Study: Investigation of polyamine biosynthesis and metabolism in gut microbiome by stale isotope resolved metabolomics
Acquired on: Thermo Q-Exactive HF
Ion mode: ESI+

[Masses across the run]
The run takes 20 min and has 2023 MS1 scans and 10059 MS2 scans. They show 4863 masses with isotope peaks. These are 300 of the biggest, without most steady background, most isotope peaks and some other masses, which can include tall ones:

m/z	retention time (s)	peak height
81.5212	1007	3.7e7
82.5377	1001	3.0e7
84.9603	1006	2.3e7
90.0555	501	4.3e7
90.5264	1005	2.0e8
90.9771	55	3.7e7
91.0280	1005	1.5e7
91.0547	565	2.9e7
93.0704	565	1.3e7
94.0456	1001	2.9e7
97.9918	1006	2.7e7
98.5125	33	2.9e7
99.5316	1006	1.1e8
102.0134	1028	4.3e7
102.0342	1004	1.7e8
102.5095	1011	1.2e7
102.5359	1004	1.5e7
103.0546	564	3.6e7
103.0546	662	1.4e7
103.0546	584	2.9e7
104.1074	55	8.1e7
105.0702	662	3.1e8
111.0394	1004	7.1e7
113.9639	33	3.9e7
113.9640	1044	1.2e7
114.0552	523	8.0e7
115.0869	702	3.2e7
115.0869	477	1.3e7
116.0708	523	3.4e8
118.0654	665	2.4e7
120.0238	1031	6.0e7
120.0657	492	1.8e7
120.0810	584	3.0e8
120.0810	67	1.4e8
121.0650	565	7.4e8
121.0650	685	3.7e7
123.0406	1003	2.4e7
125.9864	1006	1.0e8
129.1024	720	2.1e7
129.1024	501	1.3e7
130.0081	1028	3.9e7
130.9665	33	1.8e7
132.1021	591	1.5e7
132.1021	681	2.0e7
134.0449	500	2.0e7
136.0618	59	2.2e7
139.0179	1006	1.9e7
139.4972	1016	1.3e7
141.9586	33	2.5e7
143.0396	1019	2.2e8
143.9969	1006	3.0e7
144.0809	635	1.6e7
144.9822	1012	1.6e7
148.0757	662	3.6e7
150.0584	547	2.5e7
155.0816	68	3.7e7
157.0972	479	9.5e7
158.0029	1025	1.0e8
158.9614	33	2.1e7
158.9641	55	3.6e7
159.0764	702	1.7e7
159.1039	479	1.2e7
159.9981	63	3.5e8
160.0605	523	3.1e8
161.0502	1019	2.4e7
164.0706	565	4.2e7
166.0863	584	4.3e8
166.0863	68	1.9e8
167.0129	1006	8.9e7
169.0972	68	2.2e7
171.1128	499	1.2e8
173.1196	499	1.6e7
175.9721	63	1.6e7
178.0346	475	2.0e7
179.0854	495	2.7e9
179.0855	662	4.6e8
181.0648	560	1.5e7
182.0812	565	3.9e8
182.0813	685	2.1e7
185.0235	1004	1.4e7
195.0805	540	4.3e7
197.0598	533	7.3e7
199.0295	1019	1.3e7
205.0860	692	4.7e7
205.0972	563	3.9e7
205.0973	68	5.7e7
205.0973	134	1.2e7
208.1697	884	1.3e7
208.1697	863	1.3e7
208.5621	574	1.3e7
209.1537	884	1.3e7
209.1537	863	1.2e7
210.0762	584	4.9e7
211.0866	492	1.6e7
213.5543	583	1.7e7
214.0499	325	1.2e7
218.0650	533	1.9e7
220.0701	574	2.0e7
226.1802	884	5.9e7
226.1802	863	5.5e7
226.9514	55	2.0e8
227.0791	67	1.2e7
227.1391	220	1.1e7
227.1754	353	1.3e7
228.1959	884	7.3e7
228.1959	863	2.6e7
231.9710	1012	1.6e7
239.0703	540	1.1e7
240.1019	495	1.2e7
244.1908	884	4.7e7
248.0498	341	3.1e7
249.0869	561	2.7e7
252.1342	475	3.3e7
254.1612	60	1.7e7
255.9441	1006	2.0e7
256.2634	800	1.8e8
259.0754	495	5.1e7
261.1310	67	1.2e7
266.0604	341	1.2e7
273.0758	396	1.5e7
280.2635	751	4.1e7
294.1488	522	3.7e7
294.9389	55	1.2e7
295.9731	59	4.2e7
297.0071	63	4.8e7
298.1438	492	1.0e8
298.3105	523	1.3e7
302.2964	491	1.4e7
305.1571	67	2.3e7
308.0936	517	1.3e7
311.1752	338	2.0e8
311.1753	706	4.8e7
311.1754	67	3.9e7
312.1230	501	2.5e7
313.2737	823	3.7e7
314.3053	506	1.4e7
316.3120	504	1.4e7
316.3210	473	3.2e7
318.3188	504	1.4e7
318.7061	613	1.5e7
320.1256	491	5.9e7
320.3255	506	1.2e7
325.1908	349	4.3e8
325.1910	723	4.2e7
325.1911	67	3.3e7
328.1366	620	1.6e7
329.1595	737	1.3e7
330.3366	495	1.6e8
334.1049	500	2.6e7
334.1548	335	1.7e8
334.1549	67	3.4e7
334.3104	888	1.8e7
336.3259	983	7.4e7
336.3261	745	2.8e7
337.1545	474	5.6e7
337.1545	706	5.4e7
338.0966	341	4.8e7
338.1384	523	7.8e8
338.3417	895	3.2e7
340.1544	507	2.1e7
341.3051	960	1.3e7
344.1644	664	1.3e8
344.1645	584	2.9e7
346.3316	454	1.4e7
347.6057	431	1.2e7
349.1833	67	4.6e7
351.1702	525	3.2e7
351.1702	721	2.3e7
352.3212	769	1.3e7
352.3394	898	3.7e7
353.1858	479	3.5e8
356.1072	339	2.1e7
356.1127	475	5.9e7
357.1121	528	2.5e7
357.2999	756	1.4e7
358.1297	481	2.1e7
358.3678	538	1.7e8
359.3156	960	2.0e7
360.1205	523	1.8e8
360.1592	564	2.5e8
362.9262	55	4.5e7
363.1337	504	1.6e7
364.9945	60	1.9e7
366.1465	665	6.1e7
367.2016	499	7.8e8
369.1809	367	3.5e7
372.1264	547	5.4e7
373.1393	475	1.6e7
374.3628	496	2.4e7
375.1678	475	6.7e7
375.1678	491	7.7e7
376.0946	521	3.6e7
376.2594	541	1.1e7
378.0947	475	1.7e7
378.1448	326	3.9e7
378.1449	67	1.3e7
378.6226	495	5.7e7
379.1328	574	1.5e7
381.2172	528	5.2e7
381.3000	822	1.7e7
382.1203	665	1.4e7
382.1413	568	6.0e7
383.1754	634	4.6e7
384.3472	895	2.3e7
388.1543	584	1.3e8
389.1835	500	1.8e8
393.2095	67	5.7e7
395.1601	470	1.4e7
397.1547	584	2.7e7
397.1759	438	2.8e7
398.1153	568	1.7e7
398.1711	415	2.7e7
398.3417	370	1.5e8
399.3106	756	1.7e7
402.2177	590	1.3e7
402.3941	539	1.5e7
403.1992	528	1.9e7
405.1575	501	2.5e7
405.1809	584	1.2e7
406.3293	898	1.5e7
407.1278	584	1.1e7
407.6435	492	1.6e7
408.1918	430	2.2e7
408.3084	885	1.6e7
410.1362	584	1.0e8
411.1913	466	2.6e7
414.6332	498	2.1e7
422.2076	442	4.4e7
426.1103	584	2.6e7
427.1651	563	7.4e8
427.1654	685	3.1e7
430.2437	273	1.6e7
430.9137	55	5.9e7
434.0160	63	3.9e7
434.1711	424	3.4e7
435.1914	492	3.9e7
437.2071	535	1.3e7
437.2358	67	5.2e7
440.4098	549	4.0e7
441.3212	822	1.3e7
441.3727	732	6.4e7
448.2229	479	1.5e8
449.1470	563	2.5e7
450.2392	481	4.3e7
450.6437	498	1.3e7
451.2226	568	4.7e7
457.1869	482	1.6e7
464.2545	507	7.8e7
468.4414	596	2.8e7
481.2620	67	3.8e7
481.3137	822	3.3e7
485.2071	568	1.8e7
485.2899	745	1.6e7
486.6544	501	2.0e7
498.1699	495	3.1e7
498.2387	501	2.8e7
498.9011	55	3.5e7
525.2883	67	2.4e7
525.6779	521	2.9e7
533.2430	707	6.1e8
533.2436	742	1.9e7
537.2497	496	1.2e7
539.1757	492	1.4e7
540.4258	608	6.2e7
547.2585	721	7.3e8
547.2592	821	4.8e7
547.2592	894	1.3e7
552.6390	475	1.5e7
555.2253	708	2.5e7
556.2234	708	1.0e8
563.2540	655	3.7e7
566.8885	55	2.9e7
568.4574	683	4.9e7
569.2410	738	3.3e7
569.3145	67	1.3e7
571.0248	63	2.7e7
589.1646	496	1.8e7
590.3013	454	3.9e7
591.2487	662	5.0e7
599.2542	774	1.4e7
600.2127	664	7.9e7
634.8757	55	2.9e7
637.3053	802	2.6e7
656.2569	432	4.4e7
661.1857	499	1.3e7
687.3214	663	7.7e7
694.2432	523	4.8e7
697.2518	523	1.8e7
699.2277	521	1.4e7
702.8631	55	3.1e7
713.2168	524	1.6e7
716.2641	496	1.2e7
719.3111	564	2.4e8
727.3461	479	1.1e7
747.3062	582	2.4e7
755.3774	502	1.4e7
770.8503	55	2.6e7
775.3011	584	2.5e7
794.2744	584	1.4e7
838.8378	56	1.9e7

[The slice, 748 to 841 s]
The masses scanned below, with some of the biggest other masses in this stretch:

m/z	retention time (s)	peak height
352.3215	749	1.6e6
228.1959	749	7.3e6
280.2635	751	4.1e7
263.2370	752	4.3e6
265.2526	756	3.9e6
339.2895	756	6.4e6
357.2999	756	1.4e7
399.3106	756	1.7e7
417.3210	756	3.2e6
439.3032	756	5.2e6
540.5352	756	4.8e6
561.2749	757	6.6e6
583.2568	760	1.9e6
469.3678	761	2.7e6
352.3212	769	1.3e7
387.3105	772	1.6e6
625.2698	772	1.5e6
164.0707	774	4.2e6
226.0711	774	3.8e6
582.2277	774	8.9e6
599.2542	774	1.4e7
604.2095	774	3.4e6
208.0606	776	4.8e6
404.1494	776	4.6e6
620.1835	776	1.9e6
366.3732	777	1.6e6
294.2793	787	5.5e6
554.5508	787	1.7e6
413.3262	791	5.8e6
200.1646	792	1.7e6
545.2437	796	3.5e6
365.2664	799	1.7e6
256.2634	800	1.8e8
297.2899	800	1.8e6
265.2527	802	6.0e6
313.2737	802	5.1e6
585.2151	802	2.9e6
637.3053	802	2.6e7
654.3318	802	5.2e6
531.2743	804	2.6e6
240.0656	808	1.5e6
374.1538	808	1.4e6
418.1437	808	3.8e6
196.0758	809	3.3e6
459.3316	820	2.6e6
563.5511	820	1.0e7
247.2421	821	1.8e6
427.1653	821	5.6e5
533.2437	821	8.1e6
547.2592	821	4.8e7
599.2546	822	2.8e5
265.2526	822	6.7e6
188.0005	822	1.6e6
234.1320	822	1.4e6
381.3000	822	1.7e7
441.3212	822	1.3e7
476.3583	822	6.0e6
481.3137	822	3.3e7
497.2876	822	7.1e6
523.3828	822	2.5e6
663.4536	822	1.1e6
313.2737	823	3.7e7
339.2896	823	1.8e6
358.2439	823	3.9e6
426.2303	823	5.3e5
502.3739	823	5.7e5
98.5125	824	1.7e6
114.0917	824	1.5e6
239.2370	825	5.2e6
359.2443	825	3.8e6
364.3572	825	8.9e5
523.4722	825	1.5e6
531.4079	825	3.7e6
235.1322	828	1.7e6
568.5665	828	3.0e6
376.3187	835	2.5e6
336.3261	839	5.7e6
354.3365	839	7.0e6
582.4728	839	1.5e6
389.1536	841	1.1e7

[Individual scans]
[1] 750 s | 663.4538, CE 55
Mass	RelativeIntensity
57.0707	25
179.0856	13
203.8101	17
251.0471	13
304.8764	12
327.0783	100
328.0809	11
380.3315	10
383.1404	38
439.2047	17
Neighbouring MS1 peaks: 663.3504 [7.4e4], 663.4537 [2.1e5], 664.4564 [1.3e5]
C42H64O4P+; most likely C42H63O4P as [M+H]+. No structure assigned. (p = 0.94). Class: Organic phosphoric acids and derivatives.
Peak assignments:
  m/z 57.0707 C4H9+
  m/z 179.0856 C14H11+
  m/z 251.0471 C12H12O4P+
  m/z 327.0783 C18H16O4P+
  m/z 439.2047 C26H32O4P+
Candidates for C42H63O4P [M+H]+, with the chance of each:
  Tris(2,4-di-tert-butylphenyl)phosphate, CC(C)(C)c1ccc(OP(=O)(Oc2ccc(C(C)(C)C)cc2C(C)(C)C)Oc2ccc(C(C)(C)C)cc2C(C)(C)C)c(C(C)(C)C)c1, p=0.46
  tris[2-(2,4,4-trimethylpentan-2-yl)phenyl] phosphate, CC(C)(C)CC(C)(C)c1ccccc1OP(=O)(Oc1ccccc1C(C)(C)CC(C)(C)C)Oc1ccccc1C(C)(C)CC(C)(C)C, p=0.05
  other, p=0.49

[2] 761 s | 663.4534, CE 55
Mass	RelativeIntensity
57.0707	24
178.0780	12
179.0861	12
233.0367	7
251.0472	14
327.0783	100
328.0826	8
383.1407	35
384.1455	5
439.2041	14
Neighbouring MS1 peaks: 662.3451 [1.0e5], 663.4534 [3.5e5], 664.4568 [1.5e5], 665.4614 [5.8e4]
C42H64O4P+; most likely C42H63O4P as [M+H]+. No structure assigned.

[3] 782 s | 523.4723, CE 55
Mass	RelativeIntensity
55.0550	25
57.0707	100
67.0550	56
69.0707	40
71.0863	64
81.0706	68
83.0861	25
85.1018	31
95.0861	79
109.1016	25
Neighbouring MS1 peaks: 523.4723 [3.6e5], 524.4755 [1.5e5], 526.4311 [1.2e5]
C33H63O4+; most likely C33H64O5 as [M+H-H2O]+. No structure assigned. (p = 0.91). Class: Glycerolipids.
Peak assignments:
  m/z 55.0550 C4H7+
  m/z 57.0707 C4H9+
  m/z 67.0550 C5H7+
  m/z 69.0707 C5H9+
  m/z 71.0863 C5H11+
  m/z 81.0706 C6H9+
  m/z 83.0861 C6H11+
  m/z 85.1018 C6H13+
  m/z 95.0861 C7H11+
  m/z 109.1016 C8H13+

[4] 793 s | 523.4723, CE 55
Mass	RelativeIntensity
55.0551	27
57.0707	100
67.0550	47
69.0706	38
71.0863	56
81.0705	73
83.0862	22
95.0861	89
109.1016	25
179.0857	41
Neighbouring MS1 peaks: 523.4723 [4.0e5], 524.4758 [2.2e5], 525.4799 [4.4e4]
C33H63O4+; most likely C33H64O5 as [M+H-H2O]+. No structure assigned. (p = 0.88). Class: Glycerolipids. This scan alone may not settle the call.
Peak assignments:
  m/z 55.0551 C4H7+
  m/z 57.0707 C4H9+
  m/z 67.0550 C5H7+
  m/z 69.0706 C5H9+
  m/z 71.0863 C5H11+
  m/z 81.0705 C6H9+
  m/z 83.0862 C6H11+
  m/z 95.0861 C7H11+
  m/z 109.1016 C8H13+

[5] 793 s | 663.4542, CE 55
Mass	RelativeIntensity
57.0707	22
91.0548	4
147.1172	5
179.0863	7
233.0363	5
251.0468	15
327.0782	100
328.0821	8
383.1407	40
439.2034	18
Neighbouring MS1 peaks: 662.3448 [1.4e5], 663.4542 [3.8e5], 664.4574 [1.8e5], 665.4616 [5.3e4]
C42H64O4P+; most likely C42H63O4P as [M+H]+. No structure assigned.

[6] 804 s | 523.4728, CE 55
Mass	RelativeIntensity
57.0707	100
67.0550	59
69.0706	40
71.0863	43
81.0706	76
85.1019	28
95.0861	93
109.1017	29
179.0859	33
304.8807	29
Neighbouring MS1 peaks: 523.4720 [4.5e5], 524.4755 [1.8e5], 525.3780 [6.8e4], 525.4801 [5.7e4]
C33H63O4+; most likely C33H64O5 as [M+H-H2O]+. No structure assigned. This scan alone may not settle the call. (p = 0.88).
Peak assignments:
  m/z 57.0707 C4H9+
  m/z 67.0550 C5H7+
  m/z 69.0706 C5H9+
  m/z 71.0863 C5H11+
  m/z 81.0706 C6H9+
  m/z 85.1019 C6H13+
  m/z 95.0861 C7H11+
  m/z 109.1017 C8H13+

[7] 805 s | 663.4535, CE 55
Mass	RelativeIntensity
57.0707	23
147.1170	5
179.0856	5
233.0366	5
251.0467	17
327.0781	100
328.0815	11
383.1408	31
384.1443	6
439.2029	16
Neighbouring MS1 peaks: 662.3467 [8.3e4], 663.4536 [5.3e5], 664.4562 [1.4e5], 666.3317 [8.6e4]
C42H64O4P+; most likely C42H63O4P as [M+H]+. No structure assigned.

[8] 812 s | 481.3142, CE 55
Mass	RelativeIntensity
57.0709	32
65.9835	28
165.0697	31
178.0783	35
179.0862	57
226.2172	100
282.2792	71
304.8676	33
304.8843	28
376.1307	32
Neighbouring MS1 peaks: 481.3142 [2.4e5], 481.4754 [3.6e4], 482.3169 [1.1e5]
Composition C25H46NaO7+; not identified further. This ion alone may not settle the call. Some main peaks are unassigned, so the spectrum may be mixed.

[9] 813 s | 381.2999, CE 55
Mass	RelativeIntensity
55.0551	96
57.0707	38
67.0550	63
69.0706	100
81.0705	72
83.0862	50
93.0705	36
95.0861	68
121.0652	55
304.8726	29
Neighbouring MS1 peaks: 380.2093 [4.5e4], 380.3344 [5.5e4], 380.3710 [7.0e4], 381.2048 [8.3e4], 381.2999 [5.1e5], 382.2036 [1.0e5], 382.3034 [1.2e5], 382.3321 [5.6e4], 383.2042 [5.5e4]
Tentative composition C23H41O4+.
Peak assignments:
  m/z 55.0551 C4H7+
  m/z 57.0707 C4H9+
  m/z 67.0550 C5H7+
  m/z 69.0706 C5H9+
  m/z 81.0705 C6H9+
  m/z 83.0862 C6H11+
  m/z 93.0705 C7H9+
  m/z 95.0861 C7H11+
  m/z 121.0652 C8H9O+

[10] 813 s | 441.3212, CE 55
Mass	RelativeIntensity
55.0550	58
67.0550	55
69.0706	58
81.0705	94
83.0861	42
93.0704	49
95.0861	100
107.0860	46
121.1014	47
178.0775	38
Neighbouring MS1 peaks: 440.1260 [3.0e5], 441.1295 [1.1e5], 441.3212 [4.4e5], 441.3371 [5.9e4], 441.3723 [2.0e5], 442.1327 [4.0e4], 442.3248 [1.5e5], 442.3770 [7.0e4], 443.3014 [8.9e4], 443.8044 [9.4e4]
C25H45O6+; most likely C25H44O6 as [M+H]+. No structure assigned. (p = 0.81).
Peak assignments:
  m/z 55.0550 C4H7+
  m/z 67.0550 C5H7+
  m/z 69.0706 C5H9+
  m/z 81.0705 C6H9+
  m/z 83.0861 C6H11+
  m/z 93.0704 C7H9+
  m/z 95.0861 C7H11+
  m/z 107.0860 C8H11+
  m/z 121.1014 C9H13+
  m/z 178.0775 C14H10+•

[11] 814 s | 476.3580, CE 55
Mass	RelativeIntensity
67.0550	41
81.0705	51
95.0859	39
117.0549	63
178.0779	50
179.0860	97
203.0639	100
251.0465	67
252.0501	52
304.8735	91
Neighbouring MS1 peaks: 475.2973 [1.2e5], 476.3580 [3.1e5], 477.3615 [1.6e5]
Elutes with scan 8, and together they fit one molecule, C25H46O7, as [M+Na]+ there and [M+NH4]+ here. The ion is then C25H50NO7+.
Peak assignments:
  m/z 67.0550 C5H7+
  m/z 81.0705 C6H9+
  m/z 95.0859 C7H11+
  m/z 117.0549 C5H9O3+
  m/z 178.0779 C14H10+•
  m/z 179.0860 C14H11+

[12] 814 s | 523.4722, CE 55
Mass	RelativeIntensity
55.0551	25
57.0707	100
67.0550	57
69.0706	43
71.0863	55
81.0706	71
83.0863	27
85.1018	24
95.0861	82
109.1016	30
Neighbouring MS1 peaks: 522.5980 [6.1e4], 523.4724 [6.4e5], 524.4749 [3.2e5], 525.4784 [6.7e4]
C33H63O4+; most likely C33H64O5 as [M+H-H2O]+. No structure assigned. (p = 0.88). Class: Glycerolipids. This scan alone may not settle the call.
Peak assignments:
  m/z 55.0551 C4H7+
  m/z 57.0707 C4H9+
  m/z 67.0550 C5H7+
  m/z 69.0706 C5H9+
  m/z 71.0863 C5H11+
  m/z 81.0706 C6H9+
  m/z 83.0863 C6H11+
  m/z 85.1018 C6H13+
  m/z 95.0861 C7H11+
  m/z 109.1016 C8H13+

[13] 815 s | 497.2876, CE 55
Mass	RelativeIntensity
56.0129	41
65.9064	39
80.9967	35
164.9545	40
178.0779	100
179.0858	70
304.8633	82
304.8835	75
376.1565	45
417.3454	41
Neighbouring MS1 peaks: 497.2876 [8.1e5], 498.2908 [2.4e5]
Elutes with scan 11, and together they fit one molecule, C25H46O7, as [M+NH4]+ there and [M+K]+ here. The ion is then C25H46KO7+.

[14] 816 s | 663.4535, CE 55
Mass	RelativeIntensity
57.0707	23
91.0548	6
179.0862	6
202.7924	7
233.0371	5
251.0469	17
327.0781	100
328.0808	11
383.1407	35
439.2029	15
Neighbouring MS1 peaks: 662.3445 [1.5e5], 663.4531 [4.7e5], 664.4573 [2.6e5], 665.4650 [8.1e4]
C42H64O4P+; most likely C42H63O4P as [M+H]+. No structure assigned.

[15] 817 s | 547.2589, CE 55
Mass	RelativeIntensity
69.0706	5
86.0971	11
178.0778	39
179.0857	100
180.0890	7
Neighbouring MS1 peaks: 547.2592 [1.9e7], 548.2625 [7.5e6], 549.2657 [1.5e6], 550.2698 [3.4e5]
Tentative composition C35H35N2O4+. (p = 0.87).
Peak assignments:
  m/z 69.0706 C5H9+
  m/z 86.0971 C5H12N+
  m/z 178.0778 C14H10+•
  m/z 179.0857 C14H11+

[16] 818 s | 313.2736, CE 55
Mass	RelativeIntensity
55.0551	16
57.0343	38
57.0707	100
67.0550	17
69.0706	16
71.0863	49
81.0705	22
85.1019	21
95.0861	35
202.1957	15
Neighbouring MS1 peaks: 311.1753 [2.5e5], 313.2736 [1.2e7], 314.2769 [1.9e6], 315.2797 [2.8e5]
A weak lead: MG 16:0, C19H38O4, [M+H-H2O]+. (p = 0.67).
Peak assignments:
  m/z 55.0551 C4H7+
  m/z 57.0343 C3H5O+
  m/z 57.0707 C4H9+
  m/z 67.0550 C5H7+
  m/z 69.0706 C5H9+
  m/z 71.0863 C5H11+
  m/z 81.0705 C6H9+
  m/z 85.1019 C6H13+
  m/z 95.0861 C7H11+

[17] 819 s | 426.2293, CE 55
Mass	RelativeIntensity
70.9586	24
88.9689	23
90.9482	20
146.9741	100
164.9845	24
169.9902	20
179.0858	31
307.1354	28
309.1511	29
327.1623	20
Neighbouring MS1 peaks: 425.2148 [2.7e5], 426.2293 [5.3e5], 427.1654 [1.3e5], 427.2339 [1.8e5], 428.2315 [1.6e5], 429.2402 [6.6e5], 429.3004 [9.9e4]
Not annotated.

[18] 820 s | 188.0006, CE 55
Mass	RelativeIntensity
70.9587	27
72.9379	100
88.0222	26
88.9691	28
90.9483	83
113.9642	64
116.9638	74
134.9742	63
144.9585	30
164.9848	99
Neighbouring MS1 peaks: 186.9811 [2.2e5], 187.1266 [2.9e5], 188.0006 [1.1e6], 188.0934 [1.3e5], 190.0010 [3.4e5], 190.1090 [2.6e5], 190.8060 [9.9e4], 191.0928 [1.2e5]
Likely inorganic or metal-containing ion. (p = 0.80)

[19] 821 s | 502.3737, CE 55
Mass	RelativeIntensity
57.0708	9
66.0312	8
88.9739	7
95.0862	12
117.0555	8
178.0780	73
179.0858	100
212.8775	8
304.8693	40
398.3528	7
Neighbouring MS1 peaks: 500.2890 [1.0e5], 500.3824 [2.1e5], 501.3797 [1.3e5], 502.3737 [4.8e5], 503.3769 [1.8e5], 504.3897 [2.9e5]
Fragments with one fitting formula: 117.0555 C5H9O3+, 95.0862 C7H11+.

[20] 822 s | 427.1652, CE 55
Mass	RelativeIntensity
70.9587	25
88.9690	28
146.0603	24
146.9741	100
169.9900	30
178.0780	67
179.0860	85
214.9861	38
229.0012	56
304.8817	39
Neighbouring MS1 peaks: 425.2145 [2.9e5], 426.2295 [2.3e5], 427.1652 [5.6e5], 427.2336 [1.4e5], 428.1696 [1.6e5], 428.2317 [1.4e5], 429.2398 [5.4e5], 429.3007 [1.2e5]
Tentative composition C26H23N2O4+. The call may need more than this one scan. Some main peaks are unassigned, so the spectrum may be mixed.

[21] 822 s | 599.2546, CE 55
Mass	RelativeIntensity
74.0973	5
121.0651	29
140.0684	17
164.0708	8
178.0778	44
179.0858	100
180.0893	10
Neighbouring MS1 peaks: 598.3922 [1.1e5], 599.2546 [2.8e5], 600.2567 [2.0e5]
Tentative composition C38H35N2O5+. (p = 0.66).
Peak assignments:
  m/z 74.0973 C4H12N+
  m/z 121.0651 C8H9O+
  m/z 164.0708 C9H10NO2+
  m/z 178.0778 C14H10+•
  m/z 179.0858 C14H11+
Candidates for C38H31NO5 [M+NH4]+, with the chance of each:
  O=C(NCCc1ccc(OC(=O)OCC2c3ccccc3-c3ccccc32)cc1)OCC1c2ccccc2-c2ccccc21 (in silico), p=0.13
  other, p=0.87

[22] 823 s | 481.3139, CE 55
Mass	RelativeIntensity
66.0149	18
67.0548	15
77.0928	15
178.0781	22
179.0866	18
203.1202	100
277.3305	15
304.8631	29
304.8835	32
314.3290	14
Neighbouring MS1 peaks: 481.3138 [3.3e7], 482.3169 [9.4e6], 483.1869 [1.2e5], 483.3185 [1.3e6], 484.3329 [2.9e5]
Comes out with scan 11, and together they fit one molecule, C25H46O7, as [M+NH4]+ there and [M+Na]+ here. The ion is then C25H46NaO7+.

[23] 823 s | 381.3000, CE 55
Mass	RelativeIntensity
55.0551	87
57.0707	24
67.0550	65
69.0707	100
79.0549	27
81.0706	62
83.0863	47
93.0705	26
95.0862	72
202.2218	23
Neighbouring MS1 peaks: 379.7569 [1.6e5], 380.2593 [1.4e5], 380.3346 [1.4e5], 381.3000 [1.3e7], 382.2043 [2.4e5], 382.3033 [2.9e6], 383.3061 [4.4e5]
Tentative composition C23H41O4+.
Peak assignments:
  m/z 55.0551 C4H7+
  m/z 57.0707 C4H9+
  m/z 67.0550 C5H7+
  m/z 69.0707 C5H9+
  m/z 79.0549 C6H7+
  m/z 81.0706 C6H9+
  m/z 83.0863 C6H11+
  m/z 93.0705 C7H9+
  m/z 95.0862 C7H11+

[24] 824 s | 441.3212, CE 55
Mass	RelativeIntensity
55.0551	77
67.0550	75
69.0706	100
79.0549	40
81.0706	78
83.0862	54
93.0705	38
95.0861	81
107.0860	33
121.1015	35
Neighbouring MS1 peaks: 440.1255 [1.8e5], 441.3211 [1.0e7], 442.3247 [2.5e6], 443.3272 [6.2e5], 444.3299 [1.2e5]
Comes out with scan 11, and the two masses fit one molecule, C25H46O7, as [M+NH4]+ there and [M+H-H2O]+ here. That would make the ion C25H45O6+.
Peak assignments:
  m/z 55.0551 C4H7+
  m/z 67.0550 C5H7+
  m/z 69.0706 C5H9+
  m/z 79.0549 C6H7+
  m/z 81.0706 C6H9+
  m/z 83.0862 C6H11+
  m/z 93.0705 C7H9+
  m/z 95.0861 C7H11+
  m/z 107.0860 C8H11+
  m/z 121.1015 C9H13+

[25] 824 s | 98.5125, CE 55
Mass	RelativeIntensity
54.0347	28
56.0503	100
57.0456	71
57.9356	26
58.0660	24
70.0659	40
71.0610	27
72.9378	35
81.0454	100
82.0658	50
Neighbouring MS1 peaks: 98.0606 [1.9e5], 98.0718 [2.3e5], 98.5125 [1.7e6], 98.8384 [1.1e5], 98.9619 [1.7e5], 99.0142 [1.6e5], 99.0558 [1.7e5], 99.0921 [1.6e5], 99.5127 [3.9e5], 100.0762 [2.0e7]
Unknown.

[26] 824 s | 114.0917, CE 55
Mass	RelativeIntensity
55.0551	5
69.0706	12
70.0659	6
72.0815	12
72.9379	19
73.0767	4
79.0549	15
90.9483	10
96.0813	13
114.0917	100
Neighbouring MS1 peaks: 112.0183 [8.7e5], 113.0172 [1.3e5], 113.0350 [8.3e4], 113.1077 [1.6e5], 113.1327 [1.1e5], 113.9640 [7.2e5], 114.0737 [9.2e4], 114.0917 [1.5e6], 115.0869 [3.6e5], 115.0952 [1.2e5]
C6H12NO+; most likely C6H11NO as [M+H]+. No structure assigned. (p = 0.75).
Peak assignments:
  m/z 55.0551 C4H7+ (C2H5NO lost)
  m/z 69.0706 C5H9+ (CH3NO lost)
  m/z 70.0659 C4H8N+ (C2H4O lost)
  m/z 72.0815 C4H10N+ (C2H2O lost)
  m/z 79.0549 C6H7+ (H2O + NH3 lost)
  m/z 96.0813 C6H10N+ (H2O lost)
  m/z 114.0917 C6H12NO+ precursor
Candidates, with the chance of each:
  Caprolactam, OC1=NCCCCC1 as [M+H]+, p=0.12
  Aminocaproic acid, NCCCCCC(=O)O as [M+H-H2O]+, p=0.04
  Leucine, CC(C)CC(N)C(=O)O as [M+H-H2O]+, p=0.04
  3-iminohexan-2-one, CCCC(=N)C(C)=O as [M+H]+, p=0.03
  other, p=0.77

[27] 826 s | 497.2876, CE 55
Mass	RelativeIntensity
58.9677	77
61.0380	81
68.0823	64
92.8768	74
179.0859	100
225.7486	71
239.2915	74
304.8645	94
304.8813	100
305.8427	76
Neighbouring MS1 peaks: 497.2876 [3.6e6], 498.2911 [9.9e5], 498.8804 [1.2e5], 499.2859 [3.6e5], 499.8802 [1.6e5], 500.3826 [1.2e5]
This mass peaks at the same time as that of scan 11, and together they fit one molecule, C25H46O7, as [M+NH4]+ there and [M+K]+ here. So this ion is probably C25H46KO7+.

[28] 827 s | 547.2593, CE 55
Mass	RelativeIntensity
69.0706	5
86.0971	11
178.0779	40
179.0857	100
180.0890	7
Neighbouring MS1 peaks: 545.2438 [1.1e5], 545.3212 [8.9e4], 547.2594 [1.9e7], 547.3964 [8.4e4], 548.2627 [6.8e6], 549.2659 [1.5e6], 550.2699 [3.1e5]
Tentative composition C35H35N2O4+. (p = 0.87).
Peak assignments:
  m/z 69.0706 C5H9+
  m/z 86.0971 C5H12N+
  m/z 178.0779 C14H10+•
  m/z 179.0857 C14H11+

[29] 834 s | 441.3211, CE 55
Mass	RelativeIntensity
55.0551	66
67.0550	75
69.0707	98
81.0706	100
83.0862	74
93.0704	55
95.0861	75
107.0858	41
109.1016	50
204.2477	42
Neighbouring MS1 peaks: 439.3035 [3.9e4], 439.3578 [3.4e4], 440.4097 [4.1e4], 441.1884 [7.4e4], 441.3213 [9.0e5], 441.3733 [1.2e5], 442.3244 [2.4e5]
This mass peaks at the same time as that of scan 11, and together they fit one molecule, C25H46O7, as [M+NH4]+ there and [M+H-H2O]+ here. The ion is then C25H45O6+.
Peak assignments:
  m/z 55.0551 C4H7+
  m/z 67.0550 C5H7+
  m/z 69.0707 C5H9+
  m/z 81.0706 C6H9+
  m/z 83.0862 C6H11+
  m/z 93.0704 C7H9+
  m/z 95.0861 C7H11+
  m/z 107.0858 C8H11+
  m/z 109.1016 C8H13+

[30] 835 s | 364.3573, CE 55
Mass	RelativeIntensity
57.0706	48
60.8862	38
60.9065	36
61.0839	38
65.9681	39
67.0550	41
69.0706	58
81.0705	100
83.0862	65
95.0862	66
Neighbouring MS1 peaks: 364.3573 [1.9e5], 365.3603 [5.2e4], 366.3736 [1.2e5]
Tentative composition C24H46NO+. (p = 0.79).
Peak assignments:
  m/z 57.0706 C4H9+
  m/z 67.0550 C5H7+
  m/z 69.0706 C5H9+
  m/z 81.0705 C6H9+
  m/z 83.0862 C6H11+
  m/z 95.0862 C7H11+

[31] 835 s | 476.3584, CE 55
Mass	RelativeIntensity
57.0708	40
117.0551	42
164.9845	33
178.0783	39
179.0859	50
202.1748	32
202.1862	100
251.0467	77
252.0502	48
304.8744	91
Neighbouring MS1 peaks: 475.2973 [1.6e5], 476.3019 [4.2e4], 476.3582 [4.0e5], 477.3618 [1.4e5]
This mass peaks at the same time as that of scan 8, and together they fit one molecule, C25H46O7, as [M+Na]+ there and [M+NH4]+ here. The ion is then C25H50NO7+.

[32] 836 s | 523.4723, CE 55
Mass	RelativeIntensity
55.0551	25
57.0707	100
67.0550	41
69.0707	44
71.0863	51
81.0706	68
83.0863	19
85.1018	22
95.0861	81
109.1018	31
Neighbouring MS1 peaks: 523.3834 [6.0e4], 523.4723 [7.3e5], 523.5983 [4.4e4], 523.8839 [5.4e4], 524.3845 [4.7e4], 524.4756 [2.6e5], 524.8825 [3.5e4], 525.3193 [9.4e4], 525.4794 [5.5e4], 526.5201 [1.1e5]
C33H63O4+; most likely C33H64O5 as [M+H-H2O]+. No structure assigned. (p = 0.92). Class: Glycerolipids.
Peak assignments:
  m/z 55.0551 C4H7+
  m/z 57.0707 C4H9+
  m/z 67.0550 C5H7+
  m/z 69.0707 C5H9+
  m/z 71.0863 C5H11+
  m/z 81.0706 C6H9+
  m/z 83.0863 C6H11+
  m/z 85.1018 C6H13+
  m/z 95.0861 C7H11+
  m/z 109.1018 C8H13+

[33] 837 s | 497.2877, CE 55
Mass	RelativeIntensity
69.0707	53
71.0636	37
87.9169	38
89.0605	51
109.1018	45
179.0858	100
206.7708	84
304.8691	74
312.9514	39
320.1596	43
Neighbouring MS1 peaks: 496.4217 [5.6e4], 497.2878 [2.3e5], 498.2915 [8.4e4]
This mass peaks at the same time as that of scan 11, and together they fit one molecule, C25H46O7, as [M+NH4]+ there and [M+K]+ here. The ion is then C25H46KO7+.

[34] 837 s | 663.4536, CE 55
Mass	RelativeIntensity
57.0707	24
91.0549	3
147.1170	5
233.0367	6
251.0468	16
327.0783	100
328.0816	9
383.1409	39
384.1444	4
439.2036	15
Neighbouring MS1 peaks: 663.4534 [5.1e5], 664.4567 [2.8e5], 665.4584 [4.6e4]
C42H64O4P+; most likely C42H63O4P as [M+H]+. No structure assigned.

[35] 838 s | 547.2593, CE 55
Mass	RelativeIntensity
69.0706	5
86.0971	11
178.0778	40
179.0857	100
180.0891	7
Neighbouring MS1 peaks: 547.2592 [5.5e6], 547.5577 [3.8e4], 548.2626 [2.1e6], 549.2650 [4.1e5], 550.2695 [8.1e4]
Tentative composition C35H35N2O4+. (p = 0.87).
Peak assignments:
  m/z 69.0706 C5H9+
  m/z 86.0971 C5H12N+
  m/z 178.0778 C14H10+•
  m/z 179.0857 C14H11+

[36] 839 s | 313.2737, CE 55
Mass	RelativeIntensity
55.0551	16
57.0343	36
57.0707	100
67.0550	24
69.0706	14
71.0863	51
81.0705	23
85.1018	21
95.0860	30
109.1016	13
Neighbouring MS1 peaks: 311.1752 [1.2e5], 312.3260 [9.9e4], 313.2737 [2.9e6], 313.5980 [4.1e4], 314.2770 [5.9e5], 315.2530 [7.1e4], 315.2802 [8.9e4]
A weak lead: MG 16:0, C19H38O4, [M+H-H2O]+. (p = 0.58).
Peak assignments:
  m/z 55.0551 C4H7+
  m/z 57.0343 C3H5O+
  m/z 57.0707 C4H9+
  m/z 67.0550 C5H7+
  m/z 69.0706 C5H9+
  m/z 71.0863 C5H11+
  m/z 81.0705 C6H9+
  m/z 85.1018 C6H13+
  m/z 95.0860 C7H11+
  m/z 109.1016 C8H13+

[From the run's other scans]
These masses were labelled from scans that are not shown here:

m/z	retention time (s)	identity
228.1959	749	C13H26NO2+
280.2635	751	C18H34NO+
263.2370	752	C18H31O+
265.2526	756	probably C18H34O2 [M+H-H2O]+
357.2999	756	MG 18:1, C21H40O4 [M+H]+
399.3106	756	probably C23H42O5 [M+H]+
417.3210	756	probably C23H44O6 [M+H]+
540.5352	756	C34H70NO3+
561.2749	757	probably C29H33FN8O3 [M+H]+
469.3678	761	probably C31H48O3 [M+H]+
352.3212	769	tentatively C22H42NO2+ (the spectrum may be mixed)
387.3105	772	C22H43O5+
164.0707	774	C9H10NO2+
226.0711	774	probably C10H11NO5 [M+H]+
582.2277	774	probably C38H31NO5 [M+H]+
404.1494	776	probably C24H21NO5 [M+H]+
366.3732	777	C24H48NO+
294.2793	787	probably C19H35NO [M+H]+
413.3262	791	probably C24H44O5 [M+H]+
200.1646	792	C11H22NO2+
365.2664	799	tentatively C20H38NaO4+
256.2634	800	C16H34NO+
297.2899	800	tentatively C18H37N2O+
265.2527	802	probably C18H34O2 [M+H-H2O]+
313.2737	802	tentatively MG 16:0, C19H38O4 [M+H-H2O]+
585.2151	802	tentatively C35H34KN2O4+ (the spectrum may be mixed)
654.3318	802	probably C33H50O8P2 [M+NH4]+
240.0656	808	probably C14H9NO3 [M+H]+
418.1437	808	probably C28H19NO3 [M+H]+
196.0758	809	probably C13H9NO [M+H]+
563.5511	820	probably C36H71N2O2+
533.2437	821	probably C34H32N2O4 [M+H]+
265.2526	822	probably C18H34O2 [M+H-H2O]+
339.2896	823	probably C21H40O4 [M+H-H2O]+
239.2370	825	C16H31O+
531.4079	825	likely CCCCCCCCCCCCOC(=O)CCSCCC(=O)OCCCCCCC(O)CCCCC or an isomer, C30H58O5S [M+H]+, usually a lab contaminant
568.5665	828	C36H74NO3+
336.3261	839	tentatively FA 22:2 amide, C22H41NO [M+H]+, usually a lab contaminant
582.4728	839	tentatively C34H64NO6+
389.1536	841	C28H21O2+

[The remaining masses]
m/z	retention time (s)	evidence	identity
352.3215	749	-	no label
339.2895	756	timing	probably [M+H-H2O]+ of the molecule that gives 357.2999 (MG 18:1)
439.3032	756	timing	probably [M+Na]+ of the molecule that gives 417.3210 (C23H44O6)
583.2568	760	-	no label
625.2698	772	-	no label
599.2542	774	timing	probably [M+NH4]+ of the molecule that gives 582.2277 (C38H31NO5)
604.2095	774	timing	probably [M+Na]+ of the molecule that gives 582.2277 (C38H31NO5)
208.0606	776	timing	probably [M+H-H2O]+ of the molecule that gives 226.0711 (C10H11NO5)
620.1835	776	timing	probably [M+K]+ of the molecule that gives 582.2277 (C38H31NO5)
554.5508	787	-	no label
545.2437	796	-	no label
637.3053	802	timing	probably [M+H]+ of the molecule that gives 654.3318 (C33H50O8P2)
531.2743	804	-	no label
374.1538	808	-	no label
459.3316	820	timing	probably [M+H]+ of the molecule that gives 476.3583 (C25H46O7)
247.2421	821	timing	probably [M+H-2H2O]+ of the molecule that gives 265.2526 (C18H34O2)
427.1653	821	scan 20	tentatively C26H23N2O4+ (the spectrum may be mixed)
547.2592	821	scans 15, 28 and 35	tentatively C35H35N2O4+
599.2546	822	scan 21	tentatively C38H35N2O5+
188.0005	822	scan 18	probably an inorganic or metal-containing ion
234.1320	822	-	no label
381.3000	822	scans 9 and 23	tentatively C23H41O4+
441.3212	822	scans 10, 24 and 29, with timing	probably [M+H-H2O]+ of the molecule that gives 476.3583 (C25H46O7)
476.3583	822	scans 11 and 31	probably C25H46O7 [M+NH4]+
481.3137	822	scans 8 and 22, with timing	probably [M+Na]+ of the molecule that gives 476.3583 (C25H46O7)
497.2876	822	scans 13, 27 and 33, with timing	probably [M+K]+ of the molecule that gives 476.3583 (C25H46O7)
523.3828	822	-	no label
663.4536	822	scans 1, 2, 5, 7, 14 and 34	probably C42H63O4P [M+H]+
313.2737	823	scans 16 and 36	tentatively MG 16:0, C19H38O4 [M+H-H2O]+
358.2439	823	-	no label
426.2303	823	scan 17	no label
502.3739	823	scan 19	no label
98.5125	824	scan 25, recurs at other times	no label (perhaps background, or a peak's tail)
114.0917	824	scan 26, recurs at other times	probably C6H11NO [M+H]+ (perhaps background, or a peak's tail)
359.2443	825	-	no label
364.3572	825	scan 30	tentatively C24H46NO+
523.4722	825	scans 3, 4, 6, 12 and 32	probably C33H64O5 [M+H-H2O]+
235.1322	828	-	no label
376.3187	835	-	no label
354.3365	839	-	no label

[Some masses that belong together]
- At 756 s, 2 masses probably come from one molecule, MG 18:1 (C21H40O4): 357.2999 [M+H]+ and 339.2895 [M+H-H2O]+.
- At 756 s, 2 masses probably come from one molecule, C23H44O6: 417.3210 [M+H]+ and 439.3032 [M+Na]+.
- At 774 s, 4 masses probably come from one molecule, C38H31NO5: 582.2277 [M+H]+, 604.2095 [M+Na]+, 599.2542 [M+NH4]+ and 620.1835 [M+K]+.
- At 774 s, 2 masses probably come from one molecule, C10H11NO5: 226.0711 [M+H]+ and 208.0606 [M+H-H2O]+.
- At 802 s, 2 masses probably come from one molecule, C33H50O8P2: 654.3318 [M+NH4]+ and 637.3053 [M+H]+.
- At 822 s, 2 masses probably come from one molecule, C18H34O2: 265.2526 [M+H-H2O]+ and 247.2421 [M+H-2H2O]+.
- At 822 s, 5 masses probably come from one molecule, C25H46O7: 476.3583 [M+NH4]+, 459.3316 [M+H]+, 481.3137 [M+Na]+, 497.2876 [M+K]+ and 441.3212 [M+H-H2O]+.